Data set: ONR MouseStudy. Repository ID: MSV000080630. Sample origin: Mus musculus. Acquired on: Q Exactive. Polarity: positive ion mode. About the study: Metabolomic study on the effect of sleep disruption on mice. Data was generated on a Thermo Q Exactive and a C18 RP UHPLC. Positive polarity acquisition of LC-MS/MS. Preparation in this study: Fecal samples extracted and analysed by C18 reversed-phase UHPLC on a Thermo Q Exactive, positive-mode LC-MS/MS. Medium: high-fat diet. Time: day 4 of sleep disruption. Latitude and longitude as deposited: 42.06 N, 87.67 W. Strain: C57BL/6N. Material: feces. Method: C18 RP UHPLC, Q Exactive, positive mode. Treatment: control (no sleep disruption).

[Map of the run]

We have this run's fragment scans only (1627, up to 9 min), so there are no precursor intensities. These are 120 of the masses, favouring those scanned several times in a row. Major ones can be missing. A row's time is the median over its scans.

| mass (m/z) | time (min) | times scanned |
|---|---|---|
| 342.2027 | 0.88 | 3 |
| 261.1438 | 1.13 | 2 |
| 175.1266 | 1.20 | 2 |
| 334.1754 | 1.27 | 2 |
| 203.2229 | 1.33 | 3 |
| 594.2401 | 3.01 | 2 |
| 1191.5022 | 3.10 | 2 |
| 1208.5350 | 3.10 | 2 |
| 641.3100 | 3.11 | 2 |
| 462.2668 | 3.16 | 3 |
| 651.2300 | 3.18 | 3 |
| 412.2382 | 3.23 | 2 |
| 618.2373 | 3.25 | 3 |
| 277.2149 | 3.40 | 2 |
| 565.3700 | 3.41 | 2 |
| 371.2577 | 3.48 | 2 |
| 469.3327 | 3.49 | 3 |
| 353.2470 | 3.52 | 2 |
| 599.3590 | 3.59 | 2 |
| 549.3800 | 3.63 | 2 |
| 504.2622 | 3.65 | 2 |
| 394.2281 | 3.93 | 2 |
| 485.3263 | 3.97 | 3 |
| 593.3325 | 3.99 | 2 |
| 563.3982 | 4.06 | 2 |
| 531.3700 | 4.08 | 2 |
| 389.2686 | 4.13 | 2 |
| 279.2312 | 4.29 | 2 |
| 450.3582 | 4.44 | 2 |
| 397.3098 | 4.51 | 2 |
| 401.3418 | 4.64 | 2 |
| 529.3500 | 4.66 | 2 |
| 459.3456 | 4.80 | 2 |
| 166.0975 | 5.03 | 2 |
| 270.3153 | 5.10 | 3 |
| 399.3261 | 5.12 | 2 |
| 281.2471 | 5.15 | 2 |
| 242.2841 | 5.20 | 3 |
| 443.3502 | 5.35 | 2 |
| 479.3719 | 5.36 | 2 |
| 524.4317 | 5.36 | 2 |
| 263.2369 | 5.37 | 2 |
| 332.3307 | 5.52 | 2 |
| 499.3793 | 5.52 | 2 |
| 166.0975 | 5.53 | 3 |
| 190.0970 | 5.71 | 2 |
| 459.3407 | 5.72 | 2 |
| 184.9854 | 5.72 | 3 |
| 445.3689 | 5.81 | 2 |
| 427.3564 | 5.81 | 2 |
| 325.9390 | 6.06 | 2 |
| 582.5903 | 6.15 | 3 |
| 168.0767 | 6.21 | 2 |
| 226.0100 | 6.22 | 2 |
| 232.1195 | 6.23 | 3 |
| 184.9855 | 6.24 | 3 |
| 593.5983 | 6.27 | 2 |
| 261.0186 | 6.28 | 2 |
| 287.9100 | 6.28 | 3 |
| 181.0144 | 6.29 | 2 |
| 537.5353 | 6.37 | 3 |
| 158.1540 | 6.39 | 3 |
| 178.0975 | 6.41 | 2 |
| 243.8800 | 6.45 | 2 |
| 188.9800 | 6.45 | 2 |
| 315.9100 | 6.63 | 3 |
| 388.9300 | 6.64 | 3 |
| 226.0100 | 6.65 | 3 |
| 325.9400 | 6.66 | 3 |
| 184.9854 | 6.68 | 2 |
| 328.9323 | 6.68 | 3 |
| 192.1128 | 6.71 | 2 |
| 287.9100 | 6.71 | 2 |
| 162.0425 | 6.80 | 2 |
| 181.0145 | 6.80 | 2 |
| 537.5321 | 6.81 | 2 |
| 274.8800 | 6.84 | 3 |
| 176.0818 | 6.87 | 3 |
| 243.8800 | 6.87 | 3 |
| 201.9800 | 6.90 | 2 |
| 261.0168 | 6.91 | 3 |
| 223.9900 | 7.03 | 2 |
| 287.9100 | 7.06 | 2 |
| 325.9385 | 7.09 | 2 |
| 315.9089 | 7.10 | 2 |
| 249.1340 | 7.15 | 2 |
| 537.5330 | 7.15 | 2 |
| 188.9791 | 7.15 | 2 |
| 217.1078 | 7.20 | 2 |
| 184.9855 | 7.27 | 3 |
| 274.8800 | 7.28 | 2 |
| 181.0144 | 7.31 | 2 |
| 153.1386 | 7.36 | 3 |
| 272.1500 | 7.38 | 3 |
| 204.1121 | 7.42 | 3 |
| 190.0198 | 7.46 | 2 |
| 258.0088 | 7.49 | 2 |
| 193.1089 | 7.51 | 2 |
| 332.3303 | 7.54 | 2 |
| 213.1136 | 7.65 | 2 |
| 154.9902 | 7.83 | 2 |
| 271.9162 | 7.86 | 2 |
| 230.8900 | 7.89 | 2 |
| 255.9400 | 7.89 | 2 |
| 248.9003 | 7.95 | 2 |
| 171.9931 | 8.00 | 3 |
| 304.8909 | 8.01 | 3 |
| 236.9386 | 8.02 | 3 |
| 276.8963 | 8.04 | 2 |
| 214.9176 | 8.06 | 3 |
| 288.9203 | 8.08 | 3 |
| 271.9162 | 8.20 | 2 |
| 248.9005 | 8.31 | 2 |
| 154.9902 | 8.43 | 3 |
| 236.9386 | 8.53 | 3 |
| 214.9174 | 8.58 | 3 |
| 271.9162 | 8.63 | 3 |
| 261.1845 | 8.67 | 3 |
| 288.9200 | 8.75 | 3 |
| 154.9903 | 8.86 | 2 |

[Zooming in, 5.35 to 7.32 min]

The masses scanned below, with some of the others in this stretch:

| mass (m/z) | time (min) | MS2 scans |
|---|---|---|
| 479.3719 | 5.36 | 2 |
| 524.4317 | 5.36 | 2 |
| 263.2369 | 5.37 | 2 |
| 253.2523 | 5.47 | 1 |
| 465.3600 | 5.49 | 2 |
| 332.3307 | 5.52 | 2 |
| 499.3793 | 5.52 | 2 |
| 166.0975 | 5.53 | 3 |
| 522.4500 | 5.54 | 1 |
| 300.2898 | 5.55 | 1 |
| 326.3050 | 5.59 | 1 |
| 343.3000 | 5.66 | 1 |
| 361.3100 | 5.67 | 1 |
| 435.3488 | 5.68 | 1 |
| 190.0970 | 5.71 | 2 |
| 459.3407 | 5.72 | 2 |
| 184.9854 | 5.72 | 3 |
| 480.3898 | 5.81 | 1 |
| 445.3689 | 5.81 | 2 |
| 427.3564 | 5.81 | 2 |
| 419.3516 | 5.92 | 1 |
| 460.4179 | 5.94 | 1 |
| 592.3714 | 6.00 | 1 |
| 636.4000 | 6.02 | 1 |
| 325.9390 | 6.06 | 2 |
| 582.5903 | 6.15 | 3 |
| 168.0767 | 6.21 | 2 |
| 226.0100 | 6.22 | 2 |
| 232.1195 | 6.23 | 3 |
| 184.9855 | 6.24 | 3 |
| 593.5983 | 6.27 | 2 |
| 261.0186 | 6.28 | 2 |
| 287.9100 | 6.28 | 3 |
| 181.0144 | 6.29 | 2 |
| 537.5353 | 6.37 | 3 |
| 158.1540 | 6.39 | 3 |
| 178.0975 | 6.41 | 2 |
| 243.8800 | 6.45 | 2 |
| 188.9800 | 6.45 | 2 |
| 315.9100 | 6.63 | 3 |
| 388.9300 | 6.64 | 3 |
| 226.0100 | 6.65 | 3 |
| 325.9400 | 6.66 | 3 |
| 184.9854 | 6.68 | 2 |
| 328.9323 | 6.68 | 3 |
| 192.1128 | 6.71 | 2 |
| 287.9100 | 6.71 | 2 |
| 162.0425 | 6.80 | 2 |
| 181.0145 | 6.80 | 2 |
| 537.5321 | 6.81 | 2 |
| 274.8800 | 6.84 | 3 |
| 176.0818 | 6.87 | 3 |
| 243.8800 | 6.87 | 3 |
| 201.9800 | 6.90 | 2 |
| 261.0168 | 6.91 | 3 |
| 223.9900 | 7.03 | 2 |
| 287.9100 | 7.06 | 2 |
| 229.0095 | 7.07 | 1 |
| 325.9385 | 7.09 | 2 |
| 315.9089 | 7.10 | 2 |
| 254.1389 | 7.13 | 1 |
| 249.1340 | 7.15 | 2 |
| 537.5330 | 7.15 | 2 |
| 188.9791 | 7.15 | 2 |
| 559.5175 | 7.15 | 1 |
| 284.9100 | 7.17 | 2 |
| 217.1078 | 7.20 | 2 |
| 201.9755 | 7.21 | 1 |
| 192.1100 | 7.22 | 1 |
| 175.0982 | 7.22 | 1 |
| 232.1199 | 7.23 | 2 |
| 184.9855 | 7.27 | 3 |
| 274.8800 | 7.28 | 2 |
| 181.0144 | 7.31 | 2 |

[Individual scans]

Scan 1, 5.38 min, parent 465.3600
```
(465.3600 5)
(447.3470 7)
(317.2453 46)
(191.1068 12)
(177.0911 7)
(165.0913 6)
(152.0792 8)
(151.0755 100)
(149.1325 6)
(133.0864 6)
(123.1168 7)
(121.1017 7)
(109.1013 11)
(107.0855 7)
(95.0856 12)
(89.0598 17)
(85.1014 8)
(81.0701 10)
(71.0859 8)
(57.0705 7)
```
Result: C28H49O5+; most likely C28H48O5 as [M+H]+. No structure assigned. (p = 0.87).
Assigned peaks:
- m/z 465.3600 C28H49O5+ precursor
- m/z 447.3470 C28H47O4+
- m/z 191.1068 C12H15O2+
- m/z 177.0911 C11H13O2+
- m/z 165.0913 C10H13O2+
- m/z 151.0755 C9H11O2+
- m/z 149.1325 C11H17+
- m/z 123.1168 C9H15+
- m/z 121.1017 C9H13+
- m/z 109.1013 C8H13+
- m/z 107.0855 C8H11+
- m/z 95.0856 C7H11+
- m/z 85.1014 C6H13+
- m/z 81.0701 C6H9+
- m/z 71.0859 C5H11+
- m/z 57.0705 C4H9+
Chance of each structure for C28H48O5 [M+H]+:
- 0.13 Cc1c(O)cc2c(c1C)OC(C)(CCCC(C)CCCC(C)(O)CCC(O)C(C)(C)O)CC2 (in silico)
- 0.04 Cc1cc(O)c(C)c(CCC(C)(O)CCCC(C)CCCC(C)CCCC(C)C(=O)O)c1O (in silico)
- 0.83 none of these

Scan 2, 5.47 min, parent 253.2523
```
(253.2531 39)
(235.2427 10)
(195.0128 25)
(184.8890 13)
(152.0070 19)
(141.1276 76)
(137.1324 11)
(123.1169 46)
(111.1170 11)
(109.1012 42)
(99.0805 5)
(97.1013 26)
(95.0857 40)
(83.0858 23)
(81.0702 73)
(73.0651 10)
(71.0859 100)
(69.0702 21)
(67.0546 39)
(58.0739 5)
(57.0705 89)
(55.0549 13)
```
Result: The ion is C17H33O+. (p = 1.00).
Assigned peaks:
- m/z 253.2531 C17H33O+ precursor
- m/z 235.2427 C17H31+
- m/z 141.1276 C9H17O+
- m/z 137.1324 C10H17+
- m/z 123.1169 C9H15+
- m/z 111.1170 C8H15+
- m/z 109.1012 C8H13+
- m/z 99.0805 C6H11O+
- m/z 97.1013 C7H13+
- m/z 95.0857 C7H11+
- m/z 83.0858 C6H11+
- m/z 81.0702 C6H9+
- m/z 73.0651 C4H9O+
- m/z 71.0859 C5H11+
- m/z 69.0702 C5H9+
- m/z 67.0546 C5H7+
- m/z 57.0705 C4H9+
- m/z 55.0549 C4H7+

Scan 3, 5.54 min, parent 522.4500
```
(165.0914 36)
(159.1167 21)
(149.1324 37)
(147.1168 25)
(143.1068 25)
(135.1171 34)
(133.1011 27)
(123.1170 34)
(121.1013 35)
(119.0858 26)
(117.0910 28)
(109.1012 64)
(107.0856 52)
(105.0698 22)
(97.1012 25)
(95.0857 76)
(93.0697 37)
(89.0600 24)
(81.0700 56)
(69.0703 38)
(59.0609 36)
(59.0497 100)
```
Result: Ranked ion formulas (unconfirmed): C32H60NO4+, score 0.70. Under C32H60NO4+: assigned ions: 165.0914 C10H13O2+, 159.1167 C12H15+, 149.1324 C11H17+, 147.1168 C11H15+, 143.1068 C8H15O2+, 135.1171 C10H15+, 133.1011 C10H13+, 123.1170 C9H15+, 121.1013 C9H13+, 119.0858 C9H11+, 117.0910 C6H13O2+, 109.1012 C8H13+, 107.0856 C8H11+, 105.0698 C8H9+, 97.1012 C7H13+, 95.0857 C7H11+, 93.0697 C7H9+, 81.0700 C6H9+, 69.0703 C5H9+, 59.0497 C3H7O+.

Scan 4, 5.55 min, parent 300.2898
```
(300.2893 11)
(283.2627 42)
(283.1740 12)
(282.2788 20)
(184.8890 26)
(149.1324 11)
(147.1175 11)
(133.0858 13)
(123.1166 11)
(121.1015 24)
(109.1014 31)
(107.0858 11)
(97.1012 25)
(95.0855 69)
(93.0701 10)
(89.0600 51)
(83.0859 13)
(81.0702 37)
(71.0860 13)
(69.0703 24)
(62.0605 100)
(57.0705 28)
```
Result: [M+H]+ of NAE 16:0, C18H37NO2 (rule-based lipid annotation).
Assigned peaks:
- m/z 300.2893 C18H38NO2+ precursor
- m/z 283.2627 C18H35O2+
- m/z 282.2788 C18H36NO+
- m/z 149.1324 C11H17+
- m/z 147.1175 C11H15+
- m/z 123.1166 C9H15+
- m/z 121.1015 C9H13+
- m/z 109.1014 C8H13+
- m/z 107.0858 C8H11+
- m/z 97.1012 C7H13+
- m/z 95.0855 C7H11+
- m/z 93.0701 C7H9+
- m/z 83.0859 C6H11+
- m/z 81.0702 C6H9+
- m/z 71.0860 C5H11+
- m/z 69.0703 C5H9+
- m/z 62.0605 C2H8NO+
- m/z 57.0705 C4H9+

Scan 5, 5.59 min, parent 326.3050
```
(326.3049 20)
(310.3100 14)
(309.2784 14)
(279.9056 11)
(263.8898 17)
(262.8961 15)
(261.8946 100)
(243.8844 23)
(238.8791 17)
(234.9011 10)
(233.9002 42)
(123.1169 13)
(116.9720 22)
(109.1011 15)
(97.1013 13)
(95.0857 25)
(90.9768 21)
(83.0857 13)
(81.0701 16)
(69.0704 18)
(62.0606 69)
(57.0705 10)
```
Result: [M+H]+ of NAE 18:1, C20H39NO2 (rule-based lipid annotation).
Assigned peaks:
- m/z 326.3049 C20H40NO2+ precursor
- m/z 309.2784 C20H37O2+
- m/z 123.1169 C9H15+
- m/z 109.1011 C8H13+
- m/z 97.1013 C7H13+
- m/z 95.0857 C7H11+
- m/z 83.0857 C6H11+
- m/z 81.0701 C6H9+
- m/z 69.0704 C5H9+
- m/z 62.0606 C2H8NO+
- m/z 57.0705 C4H9+

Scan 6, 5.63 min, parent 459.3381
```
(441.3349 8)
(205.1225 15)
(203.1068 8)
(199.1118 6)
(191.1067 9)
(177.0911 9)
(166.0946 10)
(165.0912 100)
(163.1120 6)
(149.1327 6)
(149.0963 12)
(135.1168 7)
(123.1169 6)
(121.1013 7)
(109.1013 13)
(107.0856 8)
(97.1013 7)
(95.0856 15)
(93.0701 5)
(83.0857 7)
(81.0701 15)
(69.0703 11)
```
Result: Low-mass fragments fit 149.1327 C11H17+, 135.1168 C10H15+, 123.1169 C9H15+, 121.1013 C9H13+, 109.1013 C8H13+, 107.0856 C8H11+, 97.1013 C7H13+, 95.0856 C7H11+, 93.0701 C7H9+, 83.0857 C6H11+, 81.0701 C6H9+, 69.0703 C5H9+.

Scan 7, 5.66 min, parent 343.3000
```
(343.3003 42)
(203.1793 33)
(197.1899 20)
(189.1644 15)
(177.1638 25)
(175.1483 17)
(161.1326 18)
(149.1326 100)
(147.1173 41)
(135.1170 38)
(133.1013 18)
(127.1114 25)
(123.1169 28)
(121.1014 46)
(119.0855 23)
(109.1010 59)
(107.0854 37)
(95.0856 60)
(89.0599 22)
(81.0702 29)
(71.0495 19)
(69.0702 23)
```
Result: The ion is C24H39O+. (p = 1.00). Likely class: Steroids and steroid derivatives.
Assigned peaks:
- m/z 343.3003 C24H39O+ precursor
- m/z 203.1793 C15H23+
- m/z 197.1899 C13H25O+
- m/z 189.1644 C14H21+
- m/z 177.1638 C13H21+
- m/z 175.1483 C13H19+
- m/z 161.1326 C12H17+
- m/z 149.1326 C11H17+
- m/z 147.1173 C11H15+
- m/z 135.1170 C10H15+
- m/z 133.1013 C10H13+
- m/z 127.1114 C8H15O+
- m/z 123.1169 C9H15+
- m/z 121.1014 C9H13+
- m/z 119.0855 C9H11+
- m/z 109.1010 C8H13+
- m/z 107.0854 C8H11+
- m/z 95.0856 C7H11+
- m/z 81.0702 C6H9+
- m/z 71.0495 C4H7O+
- m/z 69.0702 C5H9+

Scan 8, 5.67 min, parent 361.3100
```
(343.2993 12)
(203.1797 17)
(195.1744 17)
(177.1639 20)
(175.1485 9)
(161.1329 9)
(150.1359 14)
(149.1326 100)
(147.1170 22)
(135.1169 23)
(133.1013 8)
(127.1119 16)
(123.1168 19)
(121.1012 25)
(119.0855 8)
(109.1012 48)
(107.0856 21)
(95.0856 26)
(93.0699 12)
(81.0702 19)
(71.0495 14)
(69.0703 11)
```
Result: The ion is C24H41O2+. (p = 0.99).
Assigned peaks:
- m/z 343.2993 C24H39O+
- m/z 203.1797 C15H23+
- m/z 195.1744 C13H23O+
- m/z 177.1639 C13H21+
- m/z 175.1485 C13H19+
- m/z 161.1329 C12H17+
- m/z 149.1326 C11H17+
- m/z 147.1170 C11H15+
- m/z 135.1169 C10H15+
- m/z 133.1013 C10H13+
- m/z 127.1119 C8H15O+
- m/z 123.1168 C9H15+
- m/z 121.1012 C9H13+
- m/z 119.0855 C9H11+
- m/z 109.1012 C8H13+
- m/z 107.0856 C8H11+
- m/z 95.0856 C7H11+
- m/z 93.0699 C7H9+
- m/z 81.0702 C6H9+
- m/z 71.0495 C4H7O+
- m/z 69.0703 C5H9+

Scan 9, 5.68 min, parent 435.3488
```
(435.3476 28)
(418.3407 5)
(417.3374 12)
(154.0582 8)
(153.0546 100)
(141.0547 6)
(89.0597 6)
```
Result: The ion is C27H47O4+. (p = 0.98).
Assigned peaks:
- m/z 435.3476 C27H47O4+ precursor
- m/z 417.3374 C27H45O3+
- m/z 153.0546 C8H9O3+
- m/z 141.0547 C7H9O3+

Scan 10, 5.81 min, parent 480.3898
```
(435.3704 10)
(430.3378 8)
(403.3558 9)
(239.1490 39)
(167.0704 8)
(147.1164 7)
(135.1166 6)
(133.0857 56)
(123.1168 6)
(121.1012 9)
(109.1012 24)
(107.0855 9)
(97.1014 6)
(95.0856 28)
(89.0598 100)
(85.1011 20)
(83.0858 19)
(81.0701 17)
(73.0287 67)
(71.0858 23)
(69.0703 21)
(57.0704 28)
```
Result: C25H54NO7+; most likely C25H50O7 as [M+NH4]+. No structure assigned. (p = 0.87). Likely class: Carboxylic acids and derivatives. A better scan would help confirm this.
Assigned peaks:
- m/z 435.3704 C24H51O6+
- m/z 239.1490 C10H23O6+
- m/z 167.0704 C9H11O3+
- m/z 147.1164 C11H15+
- m/z 135.1166 C10H15+
- m/z 123.1168 C9H15+
- m/z 121.1012 C9H13+
- m/z 109.1012 C8H13+
- m/z 107.0855 C8H11+
- m/z 97.1014 C7H13+
- m/z 95.0856 C7H11+
- m/z 85.1011 C6H13+
- m/z 83.0858 C6H11+
- m/z 81.0701 C6H9+
- m/z 73.0287 C3H5O2+
- m/z 71.0858 C5H11+
- m/z 69.0703 C5H9+
- m/z 57.0704 C4H9+
Chance of each structure for C25H50O7 [M+NH4]+:
- 0.09 CCCCCCCCCCCCCCOCCOCCOCCOCCOCCOC=O (in silico)
- 0.04 CCCCCCCCCCCCCOCCOCCOCCOCCOCCOC(C)=O
- 0.87 none of these

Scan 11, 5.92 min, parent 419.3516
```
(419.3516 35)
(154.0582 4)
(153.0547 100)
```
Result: C27H47O3+; most likely C27H46O3 as [M+H]+. No structure assigned. (p = 0.91).
Assigned peaks:
- m/z 419.3516 C27H47O3+ precursor
- m/z 153.0547 C8H9O3+
Chance of each structure for C27H46O3 [M+H]+:
- 0.08 CCCCCCCCCCCCCCCCCCCCC1=CC(=O)C=C(OC)C1=O (in silico)
- 0.04 COc1c(O)cc(O)cc1CCC(C)CCCC(C)CCCC(C)CCC=C(C)C
- 0.88 none of these

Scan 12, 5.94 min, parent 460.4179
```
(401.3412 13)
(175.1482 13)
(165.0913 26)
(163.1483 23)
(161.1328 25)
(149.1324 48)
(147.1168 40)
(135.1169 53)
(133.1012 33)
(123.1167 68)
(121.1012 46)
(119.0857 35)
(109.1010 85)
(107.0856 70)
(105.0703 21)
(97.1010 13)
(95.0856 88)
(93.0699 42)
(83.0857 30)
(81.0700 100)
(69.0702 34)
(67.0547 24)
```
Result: C30H54NO2+; most likely C30H50O2 as [M+NH4]+. No structure assigned. (p = 0.94). Likely class: Prenol lipids.
Assigned peaks:
- m/z 401.3412 C27H45O2+
- m/z 175.1482 C13H19+
- m/z 165.0913 C10H13O2+
- m/z 163.1483 C12H19+
- m/z 161.1328 C12H17+
- m/z 149.1324 C11H17+
- m/z 147.1168 C11H15+
- m/z 135.1169 C10H15+
- m/z 133.1012 C10H13+
- m/z 123.1167 C9H15+
- m/z 121.1012 C9H13+
- m/z 119.0857 C9H11+
- m/z 109.1010 C8H13+
- m/z 107.0856 C8H11+
- m/z 105.0703 C8H9+
- m/z 97.1010 C7H13+
- m/z 95.0856 C7H11+
- m/z 93.0699 C7H9+
- m/z 83.0857 C6H11+
- m/z 81.0700 C6H9+
- m/z 69.0702 C5H9+
- m/z 67.0547 C5H7+
Chance of each structure for C30H50O2 [M+NH4]+:
- 0.20 diepoxysqualene, CC(=CCCC=C(C)CCC=C(C)CCC1OC1(C)C)CCC=C(C)CCC1OC1(C)C
- 0.03 CC(=CCCC=C(C)CCC1OC1(C)C)CCC=C(C)CCC=C(C)CCC1OC1(C)C
- 0.77 none of these

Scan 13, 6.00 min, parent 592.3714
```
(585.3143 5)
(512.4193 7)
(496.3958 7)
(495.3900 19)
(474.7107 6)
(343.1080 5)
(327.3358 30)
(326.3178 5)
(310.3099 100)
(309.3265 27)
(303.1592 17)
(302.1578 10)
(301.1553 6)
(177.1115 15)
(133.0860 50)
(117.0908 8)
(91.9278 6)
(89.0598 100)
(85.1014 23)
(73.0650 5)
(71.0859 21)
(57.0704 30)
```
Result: The ion is C26H58NO11S+. (p = 0.98).
Assigned peaks:
- m/z 495.3900 C26H55O8+
- m/z 310.3099 C20H40NO+
- m/z 303.1592 C18H23O4+
- m/z 302.1578 C18H24NOS+
- m/z 177.1115 C8H17O4+
- m/z 133.0860 C6H13O3+
- m/z 117.0908 C6H13O2+
- m/z 89.0598 C4H9O2+
- m/z 85.1014 C6H13+
- m/z 73.0650 C4H9O+
- m/z 71.0859 C5H11+
- m/z 57.0704 C4H9+

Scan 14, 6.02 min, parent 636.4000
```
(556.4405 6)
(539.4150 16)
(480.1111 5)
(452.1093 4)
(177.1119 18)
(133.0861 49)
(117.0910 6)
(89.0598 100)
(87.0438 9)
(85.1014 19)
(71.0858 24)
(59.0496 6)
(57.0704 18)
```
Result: C28H62NO12S+; most likely C28H58O12S as [M+NH4]+. No structure assigned. (p = 0.81). Likely class: Organic sulfuric acids and derivatives.
Assigned peaks:
- m/z 539.4150 C28H59O9+
- m/z 177.1119 C8H17O4+
- m/z 133.0861 C6H13O3+
- m/z 117.0910 C6H13O2+
- m/z 89.0598 C4H9O2+
- m/z 87.0438 C4H7O2+
- m/z 85.1014 C6H13+
- m/z 71.0858 C5H11+
- m/z 59.0496 C3H7O+
- m/z 57.0704 C4H9+
Chance of each structure for C28H58O12S [M+NH4]+:
- 0.50 CCCCCCCCCCCCOCCOCCOCCOCCOCCOCCOCCOCCOS(=O)(=O)O
- 0.50 none of these

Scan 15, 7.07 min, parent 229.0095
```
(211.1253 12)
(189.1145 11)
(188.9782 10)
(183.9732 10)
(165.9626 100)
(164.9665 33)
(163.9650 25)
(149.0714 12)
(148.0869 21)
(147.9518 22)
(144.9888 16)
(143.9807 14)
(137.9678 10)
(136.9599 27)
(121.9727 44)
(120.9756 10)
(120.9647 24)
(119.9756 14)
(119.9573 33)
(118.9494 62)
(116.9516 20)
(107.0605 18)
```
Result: Likely inorganic or metal-containing ion. (p = 0.80)

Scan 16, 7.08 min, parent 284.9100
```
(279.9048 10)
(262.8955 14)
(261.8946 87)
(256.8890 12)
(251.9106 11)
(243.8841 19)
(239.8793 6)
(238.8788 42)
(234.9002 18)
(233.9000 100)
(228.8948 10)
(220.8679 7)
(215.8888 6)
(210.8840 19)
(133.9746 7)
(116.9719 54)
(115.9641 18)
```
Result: Likely inorganic or metal-containing ion. (p = 0.80)

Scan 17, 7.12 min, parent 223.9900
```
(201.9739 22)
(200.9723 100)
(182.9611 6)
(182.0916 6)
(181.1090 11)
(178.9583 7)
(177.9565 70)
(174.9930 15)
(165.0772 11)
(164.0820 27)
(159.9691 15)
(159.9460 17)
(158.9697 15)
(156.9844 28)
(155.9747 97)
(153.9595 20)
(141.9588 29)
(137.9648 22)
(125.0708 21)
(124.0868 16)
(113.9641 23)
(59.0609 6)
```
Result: Likely inorganic or metal-containing ion. (p = 0.80)

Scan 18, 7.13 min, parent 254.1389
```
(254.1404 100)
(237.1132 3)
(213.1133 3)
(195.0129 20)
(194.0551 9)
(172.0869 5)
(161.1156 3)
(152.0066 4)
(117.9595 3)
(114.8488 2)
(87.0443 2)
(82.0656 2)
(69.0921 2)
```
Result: Mass differences fit NH3 to 237.1132. Low-mass fragments fit 87.0443 C4H7O2+, 82.0656 C5H8N+.

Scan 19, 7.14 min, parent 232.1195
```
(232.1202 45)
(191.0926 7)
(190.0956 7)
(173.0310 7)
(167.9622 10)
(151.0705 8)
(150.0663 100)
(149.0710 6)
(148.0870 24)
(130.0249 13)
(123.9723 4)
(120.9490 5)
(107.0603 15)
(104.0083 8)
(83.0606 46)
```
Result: C11H14N5O+; most likely C11H13N5O as [M+H]+. No structure assigned. (p = 0.84).
Assigned peaks:
- m/z 232.1202 C11H14N5O+ precursor
- m/z 191.0926 C9H11N4O+
- m/z 150.0663 C7H8N3O+
- m/z 149.0710 C8H9N2O+
- m/z 148.0870 C8H10N3+
- m/z 107.0603 C6H7N2+
- m/z 83.0606 C4H7N2+

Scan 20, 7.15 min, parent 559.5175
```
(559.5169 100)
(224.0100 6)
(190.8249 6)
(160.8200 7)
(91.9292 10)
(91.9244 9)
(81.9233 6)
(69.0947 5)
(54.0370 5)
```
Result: The ion is C34H68N2NaO2+. This ion alone may not settle the call.

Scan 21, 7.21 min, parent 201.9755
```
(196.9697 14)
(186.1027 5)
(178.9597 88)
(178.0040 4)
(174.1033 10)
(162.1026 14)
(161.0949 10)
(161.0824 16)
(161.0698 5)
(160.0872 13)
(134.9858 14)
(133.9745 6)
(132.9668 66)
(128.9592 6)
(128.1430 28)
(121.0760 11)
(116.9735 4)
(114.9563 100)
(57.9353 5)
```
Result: Likely inorganic or metal-containing ion. (p = 0.80)

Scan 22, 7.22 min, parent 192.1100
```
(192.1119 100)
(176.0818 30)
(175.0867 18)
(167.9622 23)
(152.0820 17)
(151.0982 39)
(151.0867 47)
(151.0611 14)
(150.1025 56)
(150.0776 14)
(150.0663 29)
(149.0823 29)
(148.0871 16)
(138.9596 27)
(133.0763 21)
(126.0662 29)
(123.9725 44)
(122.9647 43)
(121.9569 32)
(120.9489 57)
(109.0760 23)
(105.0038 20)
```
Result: Low-mass fragments fit 109.0760 C6H9N2+.

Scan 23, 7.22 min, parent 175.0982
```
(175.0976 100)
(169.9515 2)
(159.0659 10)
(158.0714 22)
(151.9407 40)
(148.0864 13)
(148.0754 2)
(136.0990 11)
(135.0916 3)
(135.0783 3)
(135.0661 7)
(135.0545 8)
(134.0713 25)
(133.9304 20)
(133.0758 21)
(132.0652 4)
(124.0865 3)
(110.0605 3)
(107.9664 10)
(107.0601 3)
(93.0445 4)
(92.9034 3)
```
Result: Best ion formula, uncertain: C9H11N4+. (p = 0.58).
Assigned peaks:
- m/z 175.0976 C9H11N4+ precursor
- m/z 159.0659 C8H7N4+
- m/z 158.0714 C9H8N3+
- m/z 148.0864 C8H10N3+
- m/z 135.0916 C8H11N2+
- m/z 135.0661 C6H7N4+
- m/z 134.0713 C7H8N3+
- m/z 133.0758 C8H9N2+
- m/z 107.0601 C6H7N2+
- m/z 93.0445 C5H5N2+

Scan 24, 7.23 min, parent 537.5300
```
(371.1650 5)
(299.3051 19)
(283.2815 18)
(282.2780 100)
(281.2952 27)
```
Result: Tentatively N-[2-(hexadecanoylamino)ethyl]hexadecanamide, CCCCCCCCCCCCCCCC(=O)NCCNC(=O)CCCCCCCCCCCCCCC or a related isomer (C34H68N2O2, [M+H]+). (p = 0.68). Likely class: Fatty Acyls.
Assigned peaks:
- m/z 299.3051 C18H39N2O+
- m/z 282.2780 C18H36NO+
- m/z 281.2952 C18H37N2+

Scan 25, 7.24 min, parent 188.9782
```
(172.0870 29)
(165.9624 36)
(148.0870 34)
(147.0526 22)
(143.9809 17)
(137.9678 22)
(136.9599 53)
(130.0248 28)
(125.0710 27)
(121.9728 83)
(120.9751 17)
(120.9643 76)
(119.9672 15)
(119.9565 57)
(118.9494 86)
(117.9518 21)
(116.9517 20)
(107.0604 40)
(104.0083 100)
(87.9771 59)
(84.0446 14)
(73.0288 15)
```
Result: Likely inorganic or metal-containing ion. (p = 0.80)

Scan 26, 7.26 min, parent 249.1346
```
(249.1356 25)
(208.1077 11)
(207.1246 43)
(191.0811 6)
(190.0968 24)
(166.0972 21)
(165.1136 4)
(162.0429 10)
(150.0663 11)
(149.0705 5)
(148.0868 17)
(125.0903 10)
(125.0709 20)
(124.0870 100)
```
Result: Mass differences fit C2H2O to 207.1246. Low-mass fragments fit 166.0972 C8H12N3O+. Ranked ion formulas (unconfirmed): C12H17N4O2+, score 0.49. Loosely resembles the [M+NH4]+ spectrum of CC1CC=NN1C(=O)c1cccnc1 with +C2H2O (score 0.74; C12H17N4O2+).

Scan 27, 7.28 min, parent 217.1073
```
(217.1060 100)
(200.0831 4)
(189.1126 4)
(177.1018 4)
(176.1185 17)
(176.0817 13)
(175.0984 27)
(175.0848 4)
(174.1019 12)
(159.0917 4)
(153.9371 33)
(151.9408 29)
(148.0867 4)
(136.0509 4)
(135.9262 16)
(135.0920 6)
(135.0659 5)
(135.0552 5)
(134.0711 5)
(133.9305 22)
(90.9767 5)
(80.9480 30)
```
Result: Mass differences fit CO to 189.1126, HNCO to 174.1019. Low-mass fragments fit 159.0917 C10H11N2+.

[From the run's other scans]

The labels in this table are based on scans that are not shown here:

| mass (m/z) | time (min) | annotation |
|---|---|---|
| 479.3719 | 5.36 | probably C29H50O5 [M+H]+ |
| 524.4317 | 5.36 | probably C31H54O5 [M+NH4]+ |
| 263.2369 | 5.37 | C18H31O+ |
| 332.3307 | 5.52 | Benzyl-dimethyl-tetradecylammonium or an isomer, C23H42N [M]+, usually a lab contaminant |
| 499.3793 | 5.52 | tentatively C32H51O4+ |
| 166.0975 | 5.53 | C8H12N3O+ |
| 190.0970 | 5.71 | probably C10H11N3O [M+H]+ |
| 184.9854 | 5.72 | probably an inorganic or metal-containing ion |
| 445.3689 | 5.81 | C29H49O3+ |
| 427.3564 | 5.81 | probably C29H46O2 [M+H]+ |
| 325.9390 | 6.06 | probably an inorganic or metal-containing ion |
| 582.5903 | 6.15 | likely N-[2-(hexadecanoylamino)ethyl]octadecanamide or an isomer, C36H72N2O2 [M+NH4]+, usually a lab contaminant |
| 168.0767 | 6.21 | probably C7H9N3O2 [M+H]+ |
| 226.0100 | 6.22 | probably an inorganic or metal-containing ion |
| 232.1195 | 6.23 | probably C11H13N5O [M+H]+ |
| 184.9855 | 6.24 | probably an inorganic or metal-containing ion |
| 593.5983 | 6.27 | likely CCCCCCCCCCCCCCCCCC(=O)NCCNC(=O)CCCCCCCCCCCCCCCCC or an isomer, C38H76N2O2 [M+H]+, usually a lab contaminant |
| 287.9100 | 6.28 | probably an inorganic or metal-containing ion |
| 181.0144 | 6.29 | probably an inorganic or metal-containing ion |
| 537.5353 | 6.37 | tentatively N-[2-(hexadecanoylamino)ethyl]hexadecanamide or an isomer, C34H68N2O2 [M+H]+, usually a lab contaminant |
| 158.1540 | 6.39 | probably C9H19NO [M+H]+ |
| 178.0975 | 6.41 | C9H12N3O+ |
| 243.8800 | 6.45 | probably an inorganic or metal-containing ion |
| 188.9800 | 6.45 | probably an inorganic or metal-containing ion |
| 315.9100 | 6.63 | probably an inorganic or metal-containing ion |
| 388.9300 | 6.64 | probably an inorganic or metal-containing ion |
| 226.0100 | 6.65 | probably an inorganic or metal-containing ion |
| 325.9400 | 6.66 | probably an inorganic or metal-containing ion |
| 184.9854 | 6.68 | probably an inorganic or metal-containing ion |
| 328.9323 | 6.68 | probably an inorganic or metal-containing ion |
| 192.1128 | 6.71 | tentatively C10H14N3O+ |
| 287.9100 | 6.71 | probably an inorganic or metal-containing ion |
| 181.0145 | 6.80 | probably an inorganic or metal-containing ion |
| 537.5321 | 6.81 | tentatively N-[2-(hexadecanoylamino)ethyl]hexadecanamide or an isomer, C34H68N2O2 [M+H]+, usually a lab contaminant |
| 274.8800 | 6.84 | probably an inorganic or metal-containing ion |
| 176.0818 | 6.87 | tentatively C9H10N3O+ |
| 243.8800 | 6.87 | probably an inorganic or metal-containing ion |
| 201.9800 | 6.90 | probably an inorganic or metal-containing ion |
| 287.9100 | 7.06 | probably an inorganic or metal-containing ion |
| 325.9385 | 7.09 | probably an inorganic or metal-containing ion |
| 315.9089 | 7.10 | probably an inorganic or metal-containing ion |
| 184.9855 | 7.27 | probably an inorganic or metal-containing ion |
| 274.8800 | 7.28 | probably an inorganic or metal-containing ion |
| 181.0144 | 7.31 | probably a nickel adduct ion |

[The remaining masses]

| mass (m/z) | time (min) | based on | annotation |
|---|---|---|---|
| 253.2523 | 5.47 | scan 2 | C17H33O+ |
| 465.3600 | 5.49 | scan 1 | probably C28H48O5 [M+H]+ |
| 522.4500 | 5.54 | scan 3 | unknown |
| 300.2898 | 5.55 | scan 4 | NAE 16:0, C18H37NO2 [M+H]+ |
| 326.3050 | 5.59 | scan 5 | NAE 18:1, C20H39NO2 [M+H]+ |
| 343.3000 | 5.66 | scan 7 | C24H39O+ |
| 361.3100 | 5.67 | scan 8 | C24H41O2+ |
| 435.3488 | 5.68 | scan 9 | C27H47O4+ |
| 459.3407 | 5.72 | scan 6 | unknown |
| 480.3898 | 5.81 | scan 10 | probably C25H50O7 [M+NH4]+ |
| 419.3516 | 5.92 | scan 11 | probably C27H46O3 [M+H]+ |
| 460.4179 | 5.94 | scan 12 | probably C30H50O2 [M+NH4]+ |
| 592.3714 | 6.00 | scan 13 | C26H58NO11S+ |
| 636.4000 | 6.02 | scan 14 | probably C28H58O12S [M+NH4]+ |
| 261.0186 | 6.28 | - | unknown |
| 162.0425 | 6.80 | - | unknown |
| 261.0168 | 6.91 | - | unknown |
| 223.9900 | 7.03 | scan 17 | probably an inorganic or metal-containing ion |
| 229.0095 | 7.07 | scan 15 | probably an inorganic or metal-containing ion |
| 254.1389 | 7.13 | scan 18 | unknown |
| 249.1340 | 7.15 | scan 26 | unknown |
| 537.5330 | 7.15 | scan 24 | tentatively N-[2-(hexadecanoylamino)ethyl]hexadecanamide or an isomer, C34H68N2O2 [M+H]+, usually a lab contaminant |
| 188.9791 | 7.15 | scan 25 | probably an inorganic or metal-containing ion |
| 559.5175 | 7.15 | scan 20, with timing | probably [M+Na]+ of the molecule that gives 537.5330 (tentatively N-[2-(hexadecanoylamino)ethyl]hexadecanamide or an isomer), usually a lab contaminant |
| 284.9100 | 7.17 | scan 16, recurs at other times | probably an inorganic or metal-containing ion (perhaps background, or a peak's tail) |
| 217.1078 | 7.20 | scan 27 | unknown |
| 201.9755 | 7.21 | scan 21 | probably an inorganic or metal-containing ion |
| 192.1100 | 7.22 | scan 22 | unknown |
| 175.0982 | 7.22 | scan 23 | tentatively C9H11N4+ |
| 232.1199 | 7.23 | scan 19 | probably C11H13N5O [M+H]+ |

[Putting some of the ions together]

- At 7.15 min, 2 masses probably come from one molecule, tentatively N-[2-(hexadecanoylamino)ethyl]hexadecanamide or an isomer (C34H68N2O2), usually a lab contaminant: 537.5330 [M+H]+ and 559.5175 [M+Na]+.